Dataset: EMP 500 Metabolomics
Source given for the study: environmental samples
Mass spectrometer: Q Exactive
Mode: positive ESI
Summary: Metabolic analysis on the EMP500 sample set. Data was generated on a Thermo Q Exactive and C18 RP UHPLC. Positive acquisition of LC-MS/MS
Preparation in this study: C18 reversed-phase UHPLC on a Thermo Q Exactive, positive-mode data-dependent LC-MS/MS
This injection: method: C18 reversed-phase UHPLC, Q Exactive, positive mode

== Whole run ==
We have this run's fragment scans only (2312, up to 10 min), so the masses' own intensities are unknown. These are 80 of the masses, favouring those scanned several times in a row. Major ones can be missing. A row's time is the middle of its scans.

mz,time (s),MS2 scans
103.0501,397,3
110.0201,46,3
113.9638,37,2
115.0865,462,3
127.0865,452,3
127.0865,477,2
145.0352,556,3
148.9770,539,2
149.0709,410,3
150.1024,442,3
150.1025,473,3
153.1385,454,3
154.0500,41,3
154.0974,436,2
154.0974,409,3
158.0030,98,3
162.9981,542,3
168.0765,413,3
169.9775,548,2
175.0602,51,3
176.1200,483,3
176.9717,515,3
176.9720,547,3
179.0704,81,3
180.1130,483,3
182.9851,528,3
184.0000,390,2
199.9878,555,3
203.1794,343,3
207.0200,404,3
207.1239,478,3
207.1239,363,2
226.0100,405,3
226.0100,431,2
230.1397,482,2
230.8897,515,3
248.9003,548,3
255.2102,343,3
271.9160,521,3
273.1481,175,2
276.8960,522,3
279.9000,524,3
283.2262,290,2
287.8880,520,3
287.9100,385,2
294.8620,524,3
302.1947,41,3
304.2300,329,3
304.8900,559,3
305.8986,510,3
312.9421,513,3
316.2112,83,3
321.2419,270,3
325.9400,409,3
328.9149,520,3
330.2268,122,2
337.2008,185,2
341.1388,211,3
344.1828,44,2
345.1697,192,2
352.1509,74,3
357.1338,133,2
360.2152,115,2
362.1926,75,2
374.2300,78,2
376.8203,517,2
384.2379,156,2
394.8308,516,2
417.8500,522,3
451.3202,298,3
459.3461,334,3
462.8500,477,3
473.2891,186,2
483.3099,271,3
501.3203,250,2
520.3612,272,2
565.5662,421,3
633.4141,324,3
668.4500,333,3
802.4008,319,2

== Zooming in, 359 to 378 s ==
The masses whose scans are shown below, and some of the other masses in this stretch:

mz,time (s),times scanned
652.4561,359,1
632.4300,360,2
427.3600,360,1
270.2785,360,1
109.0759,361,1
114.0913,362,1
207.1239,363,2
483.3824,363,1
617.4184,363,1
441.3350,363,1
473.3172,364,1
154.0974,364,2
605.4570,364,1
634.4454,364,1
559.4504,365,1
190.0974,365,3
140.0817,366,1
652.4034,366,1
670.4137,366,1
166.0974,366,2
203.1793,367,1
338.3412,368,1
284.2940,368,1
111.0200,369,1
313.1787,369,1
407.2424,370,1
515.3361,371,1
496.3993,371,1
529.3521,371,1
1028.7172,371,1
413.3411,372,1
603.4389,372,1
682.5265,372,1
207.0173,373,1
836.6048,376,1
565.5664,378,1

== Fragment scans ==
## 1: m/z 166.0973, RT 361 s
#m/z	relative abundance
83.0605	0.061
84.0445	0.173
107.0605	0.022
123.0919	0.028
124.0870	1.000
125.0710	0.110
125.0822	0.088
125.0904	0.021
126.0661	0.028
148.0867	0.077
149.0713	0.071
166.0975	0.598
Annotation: Composition C8H12N3O+; not identified further. Confidence 0.99.
Fragment ions: 166.0975 C8H12N3O+ precursor; 149.0713 C8H9N2O+; 148.0867 C8H10N3+; 125.0710 C6H9N2O+; 124.0870 C6H10N3+; 84.0445 C4H6NO+; 83.0605 C4H7N2+

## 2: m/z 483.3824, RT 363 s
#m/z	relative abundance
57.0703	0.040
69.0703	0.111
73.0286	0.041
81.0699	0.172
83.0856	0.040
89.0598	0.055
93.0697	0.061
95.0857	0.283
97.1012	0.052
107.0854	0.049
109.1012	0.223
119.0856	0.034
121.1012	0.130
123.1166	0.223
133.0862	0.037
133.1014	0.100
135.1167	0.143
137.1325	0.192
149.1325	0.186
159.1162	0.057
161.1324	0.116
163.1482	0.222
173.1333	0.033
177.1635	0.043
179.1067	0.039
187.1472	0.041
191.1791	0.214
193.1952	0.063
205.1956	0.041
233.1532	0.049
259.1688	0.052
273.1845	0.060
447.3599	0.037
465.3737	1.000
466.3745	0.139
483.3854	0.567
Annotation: Likely formula C32H50O3 ([M+H]+, ion C32H51O3+). Confidence 0.93.
Ranked candidates for C32H50O3 [M+H]+: 0.10 C=C(C)C1CCC2(C=CC(=O)O)CCC3(C)C(CCC4C5(C)CCC(O)C(C)(C)C5CCC43C)C12; 0.04 CCC(=O)C12CCC3(C)C(CCC4C5(C)CCC(O)C(C)(C)C5CCC43C)C1=C(C(C)C)C(=O)C2; 0.86 other
Fragment ions: 483.3854 C32H51O3+ precursor; 465.3737 C32H49O2+; 273.1845 C18H25O2+; 259.1688 C17H23O2+; 233.1532 C15H21O2+; 205.1956 C15H25+; 193.1952 C14H25+; 191.1791 C14H23+; 177.1635 C13H21+; 163.1482 C12H19+; 161.1324 C12H17+; 149.1325 C11H17+; 137.1325 C10H17+; 135.1167 C10H15+; 123.1166 C9H15+; 109.1012 C8H13+; 107.0854 C8H11+; 97.1012 C7H13+; 95.0857 C7H11+; 93.0697 C7H9+; 83.0856 C6H11+; 81.0699 C6H9+; 73.0286 C3H5O2+; 69.0703 C5H9+; 57.0703 C4H9+

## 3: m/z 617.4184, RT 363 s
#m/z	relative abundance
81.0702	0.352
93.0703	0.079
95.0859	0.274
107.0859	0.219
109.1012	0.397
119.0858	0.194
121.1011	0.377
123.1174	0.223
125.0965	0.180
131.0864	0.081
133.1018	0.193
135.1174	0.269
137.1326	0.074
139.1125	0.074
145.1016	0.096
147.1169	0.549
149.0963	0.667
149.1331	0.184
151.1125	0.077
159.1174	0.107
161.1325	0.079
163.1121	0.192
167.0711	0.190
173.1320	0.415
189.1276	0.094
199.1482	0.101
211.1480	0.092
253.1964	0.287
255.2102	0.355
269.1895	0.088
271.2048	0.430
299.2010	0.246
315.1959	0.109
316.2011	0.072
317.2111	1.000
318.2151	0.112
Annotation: Best ion formula, uncertain: C40H57O5+. This spectrum alone may not be enough to confirm it. Confidence 0.56.
Fragment ions: 317.2111 C20H29O3+; 315.1959 C20H27O3+; 299.2010 C20H27O2+; 271.2048 C19H27O+; 269.1895 C19H25O+; 255.2102 C19H27+; 253.1964 C19H25+; 211.1480 C16H19+; 199.1482 C15H19+; 189.1276 C13H17O+; 173.1320 C13H17+; 167.0711 C9H11O3+; 163.1121 C11H15O+; 161.1325 C12H17+; 151.1125 C10H15O+; 149.1331 C11H17+; 149.0963 C10H13O+; 139.1125 C9H15O+; 137.1326 C10H17+; 135.1174 C10H15+; 125.0965 C8H13O+; 123.1174 C9H15+; 119.0858 C9H11+; 109.1012 C8H13+; 107.0859 C8H11+; 95.0859 C7H11+; 93.0703 C7H9+; 81.0702 C6H9+

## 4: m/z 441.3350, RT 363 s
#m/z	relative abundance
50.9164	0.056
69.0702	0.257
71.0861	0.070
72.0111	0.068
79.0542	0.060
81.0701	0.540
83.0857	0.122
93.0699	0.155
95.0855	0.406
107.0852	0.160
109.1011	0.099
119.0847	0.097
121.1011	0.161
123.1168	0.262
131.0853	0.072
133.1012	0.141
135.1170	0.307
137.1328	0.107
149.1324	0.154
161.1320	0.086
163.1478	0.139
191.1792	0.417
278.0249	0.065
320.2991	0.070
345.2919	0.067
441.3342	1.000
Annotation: Best ion formula, uncertain: C29H45O3+. This ion alone may not settle the call. Confidence 0.68.
Fragment ions: 441.3342 C29H45O3+ precursor; 191.1792 C14H23+; 163.1478 C12H19+; 161.1320 C12H17+; 149.1324 C11H17+; 137.1328 C10H17+; 135.1170 C10H15+; 123.1168 C9H15+; 119.0847 C9H11+; 109.1011 C8H13+; 107.0852 C8H11+; 95.0855 C7H11+; 93.0699 C7H9+; 83.0857 C6H11+; 81.0701 C6H9+; 79.0542 C6H7+; 71.0861 C5H11+; 69.0702 C5H9+

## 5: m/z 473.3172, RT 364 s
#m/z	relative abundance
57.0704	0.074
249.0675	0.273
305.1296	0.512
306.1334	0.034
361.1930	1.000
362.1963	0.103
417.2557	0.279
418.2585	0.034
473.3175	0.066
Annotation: Likely formula C29H45O3P ([M+H]+, ion C29H46O3P+). Confidence 0.94.
Ranked candidates for C29H45O3P [M+H]+: 0.25 CC(C)(C)c1ccc(OP(C)(=O)Oc2ccc(C(C)(C)C)cc2C(C)(C)C)c(C(C)(C)C)c1; 0.14 bis(2,4-ditert-butylphenyl) methyl phosphite, COP(Oc1ccc(C(C)(C)C)cc1C(C)(C)C)Oc1ccc(C(C)(C)C)cc1C(C)(C)C; 0.11 Cc1cc(C(C)(C)C)c(OP(O)Oc2ccc(C(C)(C)C)cc2C(C)(C)C)c(C(C)(C)C)c1; 0.50 other
Fragment ions: 473.3175 C29H46O3P+ precursor; 417.2557 C25H38O3P+; 361.1930 C21H30O3P+; 305.1296 C17H22O3P+; 249.0675 C13H14O3P+; 57.0704 C4H9+

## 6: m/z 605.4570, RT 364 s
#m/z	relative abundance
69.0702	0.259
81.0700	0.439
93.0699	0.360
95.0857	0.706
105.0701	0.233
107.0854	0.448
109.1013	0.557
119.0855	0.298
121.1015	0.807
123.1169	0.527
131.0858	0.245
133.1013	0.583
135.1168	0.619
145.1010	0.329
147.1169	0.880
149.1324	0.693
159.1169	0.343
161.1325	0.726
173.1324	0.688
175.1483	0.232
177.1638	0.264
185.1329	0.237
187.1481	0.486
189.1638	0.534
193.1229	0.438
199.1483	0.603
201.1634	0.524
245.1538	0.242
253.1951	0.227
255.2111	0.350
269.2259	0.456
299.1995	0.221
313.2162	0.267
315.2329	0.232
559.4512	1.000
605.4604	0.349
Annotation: Best ion formula, uncertain: C40H61O4+. Confidence 0.59.
Fragment ions: 605.4604 C40H61O4+ precursor; 559.4512 C39H59O2+; 315.2329 C21H31O2+; 313.2162 C21H29O2+; 299.1995 C20H27O2+; 269.2259 C20H29+; 255.2111 C19H27+; 253.1951 C19H25+; 245.1538 C16H21O2+; 201.1634 C15H21+; 199.1483 C15H19+; 193.1229 C12H17O2+; 189.1638 C14H21+; 187.1481 C14H19+; 185.1329 C14H17+; 177.1638 C13H21+; 175.1483 C13H19+; 173.1324 C13H17+; 161.1325 C12H17+; 149.1324 C11H17+; 135.1168 C10H15+; 123.1169 C9H15+; 119.0855 C9H11+; 109.1013 C8H13+; 107.0854 C8H11+; 105.0701 C8H9+; 95.0857 C7H11+; 93.0699 C7H9+; 81.0700 C6H9+; 69.0702 C5H9+

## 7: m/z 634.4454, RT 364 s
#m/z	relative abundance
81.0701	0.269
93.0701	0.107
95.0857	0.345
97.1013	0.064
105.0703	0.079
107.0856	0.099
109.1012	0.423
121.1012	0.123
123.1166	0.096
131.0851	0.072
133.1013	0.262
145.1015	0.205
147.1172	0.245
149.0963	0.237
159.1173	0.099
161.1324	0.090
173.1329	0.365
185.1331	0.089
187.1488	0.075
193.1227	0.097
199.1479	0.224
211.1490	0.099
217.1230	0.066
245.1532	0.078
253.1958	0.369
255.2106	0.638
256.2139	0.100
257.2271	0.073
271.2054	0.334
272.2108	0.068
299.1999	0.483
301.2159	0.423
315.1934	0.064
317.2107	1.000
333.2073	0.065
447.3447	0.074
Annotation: Best ion formula, uncertain: C40H60NO5+. This ion alone may not settle the call. Confidence 0.74.
Fragment ions: 333.2073 C20H29O4+; 317.2107 C20H29O3+; 301.2159 C20H29O2+; 299.1999 C20H27O2+; 271.2054 C19H27O+; 257.2271 C19H29+; 255.2106 C19H27+; 253.1958 C19H25+; 245.1532 C16H21O2+; 217.1230 C14H17O2+; 211.1490 C16H19+; 199.1479 C15H19+; 193.1227 C12H17O2+; 187.1488 C14H19+; 185.1331 C14H17+; 173.1329 C13H17+; 161.1324 C12H17+; 149.0963 C10H13O+; 123.1166 C9H15+; 109.1012 C8H13+; 107.0856 C8H11+; 105.0703 C8H9+; 97.1013 C7H13+; 95.0857 C7H11+; 93.0701 C7H9+; 81.0701 C6H9+

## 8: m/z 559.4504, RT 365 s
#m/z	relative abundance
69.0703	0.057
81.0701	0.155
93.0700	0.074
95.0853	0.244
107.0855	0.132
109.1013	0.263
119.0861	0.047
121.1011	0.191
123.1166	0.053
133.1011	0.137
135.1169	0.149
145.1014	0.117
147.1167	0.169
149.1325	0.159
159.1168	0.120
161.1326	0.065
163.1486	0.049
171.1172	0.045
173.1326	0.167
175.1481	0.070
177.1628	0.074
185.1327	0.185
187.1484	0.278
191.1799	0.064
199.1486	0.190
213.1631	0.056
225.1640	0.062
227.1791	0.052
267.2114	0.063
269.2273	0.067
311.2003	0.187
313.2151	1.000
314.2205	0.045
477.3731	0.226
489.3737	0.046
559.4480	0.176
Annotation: Ranked ion formulas (unconfirmed): C39H59O2+, score 0.83. If C39H59O2+: assigned ions: 489.3737 C34H49O2+, 477.3731 C33H49O2+, 313.2151 C21H29O2+, 311.2003 C21H27O2+, 269.2273 C20H29+, 267.2114 C20H27+, 227.1791 C17H23+, 225.1640 C17H21+, 213.1631 C16H21+, 199.1486 C15H19+, 191.1799 C14H23+, 187.1484 C14H19+, 185.1327 C14H17+, 175.1481 C13H19+, 173.1326 C13H17+, 171.1172 C13H15+, 163.1486 C12H19+, 161.1326 C12H17+, 149.1325 C11H17+, 135.1169 C10H15+, 123.1166 C9H15+, 119.0861 C9H11+, 109.1013 C8H13+, 107.0855 C8H11+, 95.0853 C7H11+, 93.0700 C7H9+, 81.0701 C6H9+, 69.0703 C5H9+. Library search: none.

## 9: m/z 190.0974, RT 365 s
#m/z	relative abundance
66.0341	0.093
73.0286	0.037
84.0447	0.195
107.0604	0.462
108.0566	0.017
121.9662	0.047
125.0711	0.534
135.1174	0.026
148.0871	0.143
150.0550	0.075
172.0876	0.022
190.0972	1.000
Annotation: Composition C10H12N3O+; not identified further. Confidence 0.99.
Ranked candidates for C10H11N3O [M+H]+: 0.12 Cc1cc(C)n2c(=O)cc(C)nc2n1 (in silico); 0.88 other
Fragment ions: 190.0972 C10H12N3O+ precursor; 172.0876 C10H10N3+; 148.0871 C8H10N3+; 125.0711 C6H9N2O+; 107.0604 C6H7N2+; 84.0447 C4H6NO+; 66.0341 C4H4N+

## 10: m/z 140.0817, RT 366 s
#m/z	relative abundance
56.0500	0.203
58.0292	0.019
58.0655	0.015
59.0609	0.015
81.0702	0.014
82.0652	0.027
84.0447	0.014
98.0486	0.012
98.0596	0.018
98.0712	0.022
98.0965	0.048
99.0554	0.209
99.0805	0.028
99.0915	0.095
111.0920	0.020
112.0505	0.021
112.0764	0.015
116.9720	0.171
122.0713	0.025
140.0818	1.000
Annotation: Composition C6H10N3O+; not identified further. Confidence 0.99.
Fragment ions: 140.0818 C6H10N3O+ precursor; 122.0713 C6H8N3+; 112.0505 C4H6N3O+; 99.0554 C4H7N2O+; 98.0712 C4H8N3+; 98.0596 C5H8NO+; 84.0447 C4H6NO+; 82.0652 C5H8N+; 59.0609 C2H7N2+; 58.0655 C3H8N+; 58.0292 C2H4NO+; 56.0500 C3H6N+

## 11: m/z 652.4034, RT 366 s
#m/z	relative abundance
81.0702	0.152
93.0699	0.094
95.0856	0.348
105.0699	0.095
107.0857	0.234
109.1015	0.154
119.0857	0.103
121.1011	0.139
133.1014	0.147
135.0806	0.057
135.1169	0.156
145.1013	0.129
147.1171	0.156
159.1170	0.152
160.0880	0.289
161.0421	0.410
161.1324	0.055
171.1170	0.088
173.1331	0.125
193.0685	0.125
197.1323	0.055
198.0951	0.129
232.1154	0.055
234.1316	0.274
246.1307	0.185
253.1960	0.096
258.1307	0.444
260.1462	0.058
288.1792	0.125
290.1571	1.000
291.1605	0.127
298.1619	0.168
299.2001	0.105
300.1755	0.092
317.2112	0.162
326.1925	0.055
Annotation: Fragments with one fitting formula: 173.1331 C13H17+, 171.1170 C13H15+, 161.1324 C12H17+, 135.1169 C10H15+, 135.0806 C9H11O+, 119.0857 C9H11+, 109.1015 C8H13+, 107.0857 C8H11+, 105.0699 C8H9+, 95.0856 C7H11+, 93.0699 C7H9+, 81.0702 C6H9+. Formula: undetermined. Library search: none.

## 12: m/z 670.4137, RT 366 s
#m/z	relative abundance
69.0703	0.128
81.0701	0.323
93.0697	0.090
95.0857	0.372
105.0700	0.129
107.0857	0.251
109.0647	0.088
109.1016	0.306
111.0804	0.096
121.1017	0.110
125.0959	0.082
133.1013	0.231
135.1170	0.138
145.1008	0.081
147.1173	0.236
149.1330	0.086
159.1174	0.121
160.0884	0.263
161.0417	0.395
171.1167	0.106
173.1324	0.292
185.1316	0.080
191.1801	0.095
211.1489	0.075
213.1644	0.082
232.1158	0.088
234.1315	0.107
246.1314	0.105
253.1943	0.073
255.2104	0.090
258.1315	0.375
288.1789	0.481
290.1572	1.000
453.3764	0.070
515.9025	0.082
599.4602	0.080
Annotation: Fragments with one fitting formula: 173.1324 C13H17+, 171.1167 C13H15+, 149.1330 C11H17+, 135.1170 C10H15+, 109.1016 C8H13+, 107.0857 C8H11+, 105.0700 C8H9+, 95.0857 C7H11+, 93.0697 C7H9+, 81.0701 C6H9+, 69.0703 C5H9+. Formula: undetermined. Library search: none.

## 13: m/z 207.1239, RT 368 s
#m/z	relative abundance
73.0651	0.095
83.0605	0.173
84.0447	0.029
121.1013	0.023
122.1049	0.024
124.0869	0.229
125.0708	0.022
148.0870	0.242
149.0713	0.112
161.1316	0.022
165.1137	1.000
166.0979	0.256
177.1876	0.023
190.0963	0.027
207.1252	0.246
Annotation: Likely formula C10H14N4O ([M+H]+, ion C10H15N4O+). Confidence 0.80.
Fragment ions: 207.1252 C10H15N4O+ precursor; 166.0979 C8H12N3O+; 165.1137 C8H13N4+; 149.0713 C8H9N2O+; 148.0870 C8H10N3+; 124.0869 C6H10N3+; 83.0605 C4H7N2+; 73.0651 C4H9O+

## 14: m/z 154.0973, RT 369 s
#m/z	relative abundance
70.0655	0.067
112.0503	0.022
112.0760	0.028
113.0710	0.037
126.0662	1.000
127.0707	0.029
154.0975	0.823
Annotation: Composition C7H12N3O+; not identified further. Confidence 1.00.
Fragment ions: 154.0975 C7H12N3O+ precursor; 126.0662 C5H8N3O+; 70.0655 C4H8N+

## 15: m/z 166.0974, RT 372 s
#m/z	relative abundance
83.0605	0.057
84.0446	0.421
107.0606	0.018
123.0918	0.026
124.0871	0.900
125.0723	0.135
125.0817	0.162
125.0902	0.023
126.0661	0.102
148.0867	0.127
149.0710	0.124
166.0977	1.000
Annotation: Composition C8H12N3O+; not identified further. Confidence 1.00.
Fragment ions: 166.0977 C8H12N3O+ precursor; 149.0710 C8H9N2O+; 148.0867 C8H10N3+; 126.0661 C5H8N3O+; 124.0871 C6H10N3+; 84.0446 C4H6NO+; 83.0605 C4H7N2+

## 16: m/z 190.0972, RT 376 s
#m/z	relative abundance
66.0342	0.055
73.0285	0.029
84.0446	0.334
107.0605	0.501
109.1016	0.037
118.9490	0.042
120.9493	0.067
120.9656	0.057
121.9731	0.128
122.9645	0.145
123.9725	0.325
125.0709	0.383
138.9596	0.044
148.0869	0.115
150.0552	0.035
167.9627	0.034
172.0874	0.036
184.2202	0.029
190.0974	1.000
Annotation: Likely formula C10H11N3O ([M+H]+, ion C10H12N3O+). Confidence 0.91.
Ranked candidates for C10H11N3O [M+H]+: 0.20 Cc1cc(C)n2c(=O)cc(C)nc2n1 (in silico); 0.80 other
Fragment ions: 190.0974 C10H12N3O+ precursor; 172.0874 C10H10N3+; 148.0869 C8H10N3+; 125.0709 C6H9N2O+; 107.0605 C6H7N2+; 84.0446 C4H6NO+; 66.0342 C4H4N+

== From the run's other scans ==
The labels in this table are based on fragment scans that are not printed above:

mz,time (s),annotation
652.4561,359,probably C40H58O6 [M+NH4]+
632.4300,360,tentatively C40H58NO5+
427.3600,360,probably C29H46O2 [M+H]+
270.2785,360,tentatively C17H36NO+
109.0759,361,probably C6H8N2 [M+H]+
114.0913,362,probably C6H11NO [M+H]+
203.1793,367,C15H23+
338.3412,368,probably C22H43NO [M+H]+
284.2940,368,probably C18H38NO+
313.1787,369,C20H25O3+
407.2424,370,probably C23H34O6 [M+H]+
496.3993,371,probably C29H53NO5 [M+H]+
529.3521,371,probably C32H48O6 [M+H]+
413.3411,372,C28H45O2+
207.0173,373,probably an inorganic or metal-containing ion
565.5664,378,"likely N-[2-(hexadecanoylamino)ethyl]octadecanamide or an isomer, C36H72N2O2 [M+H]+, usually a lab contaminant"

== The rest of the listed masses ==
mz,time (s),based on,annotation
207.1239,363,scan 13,probably C10H14N4O [M+H]+
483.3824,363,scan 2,probably C32H50O3 [M+H]+
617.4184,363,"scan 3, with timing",probably [M+H-H2O]+ of the molecule that gives 652.4561 (C40H58O6)
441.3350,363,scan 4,tentatively C29H45O3+
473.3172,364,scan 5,probably C29H45O3P [M+H]+
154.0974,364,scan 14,C7H12N3O+
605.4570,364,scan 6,tentatively C40H61O4+
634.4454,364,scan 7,tentatively C40H60NO5+
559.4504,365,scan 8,unknown
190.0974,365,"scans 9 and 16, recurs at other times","probably C10H11N3O [M+H]+ (perhaps background, or a peak's tail)"
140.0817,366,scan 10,C6H10N3O+
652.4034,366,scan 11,unknown
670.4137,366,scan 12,unknown
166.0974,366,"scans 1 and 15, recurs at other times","C8H12N3O+ (perhaps background, or a peak's tail)"
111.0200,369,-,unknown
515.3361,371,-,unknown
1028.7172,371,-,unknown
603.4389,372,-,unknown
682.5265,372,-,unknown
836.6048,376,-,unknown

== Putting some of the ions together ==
- At 359 s, 2 masses probably come from one molecule, C40H58O6: 652.4561 [M+NH4]+ and 617.4184 [M+H-H2O]+.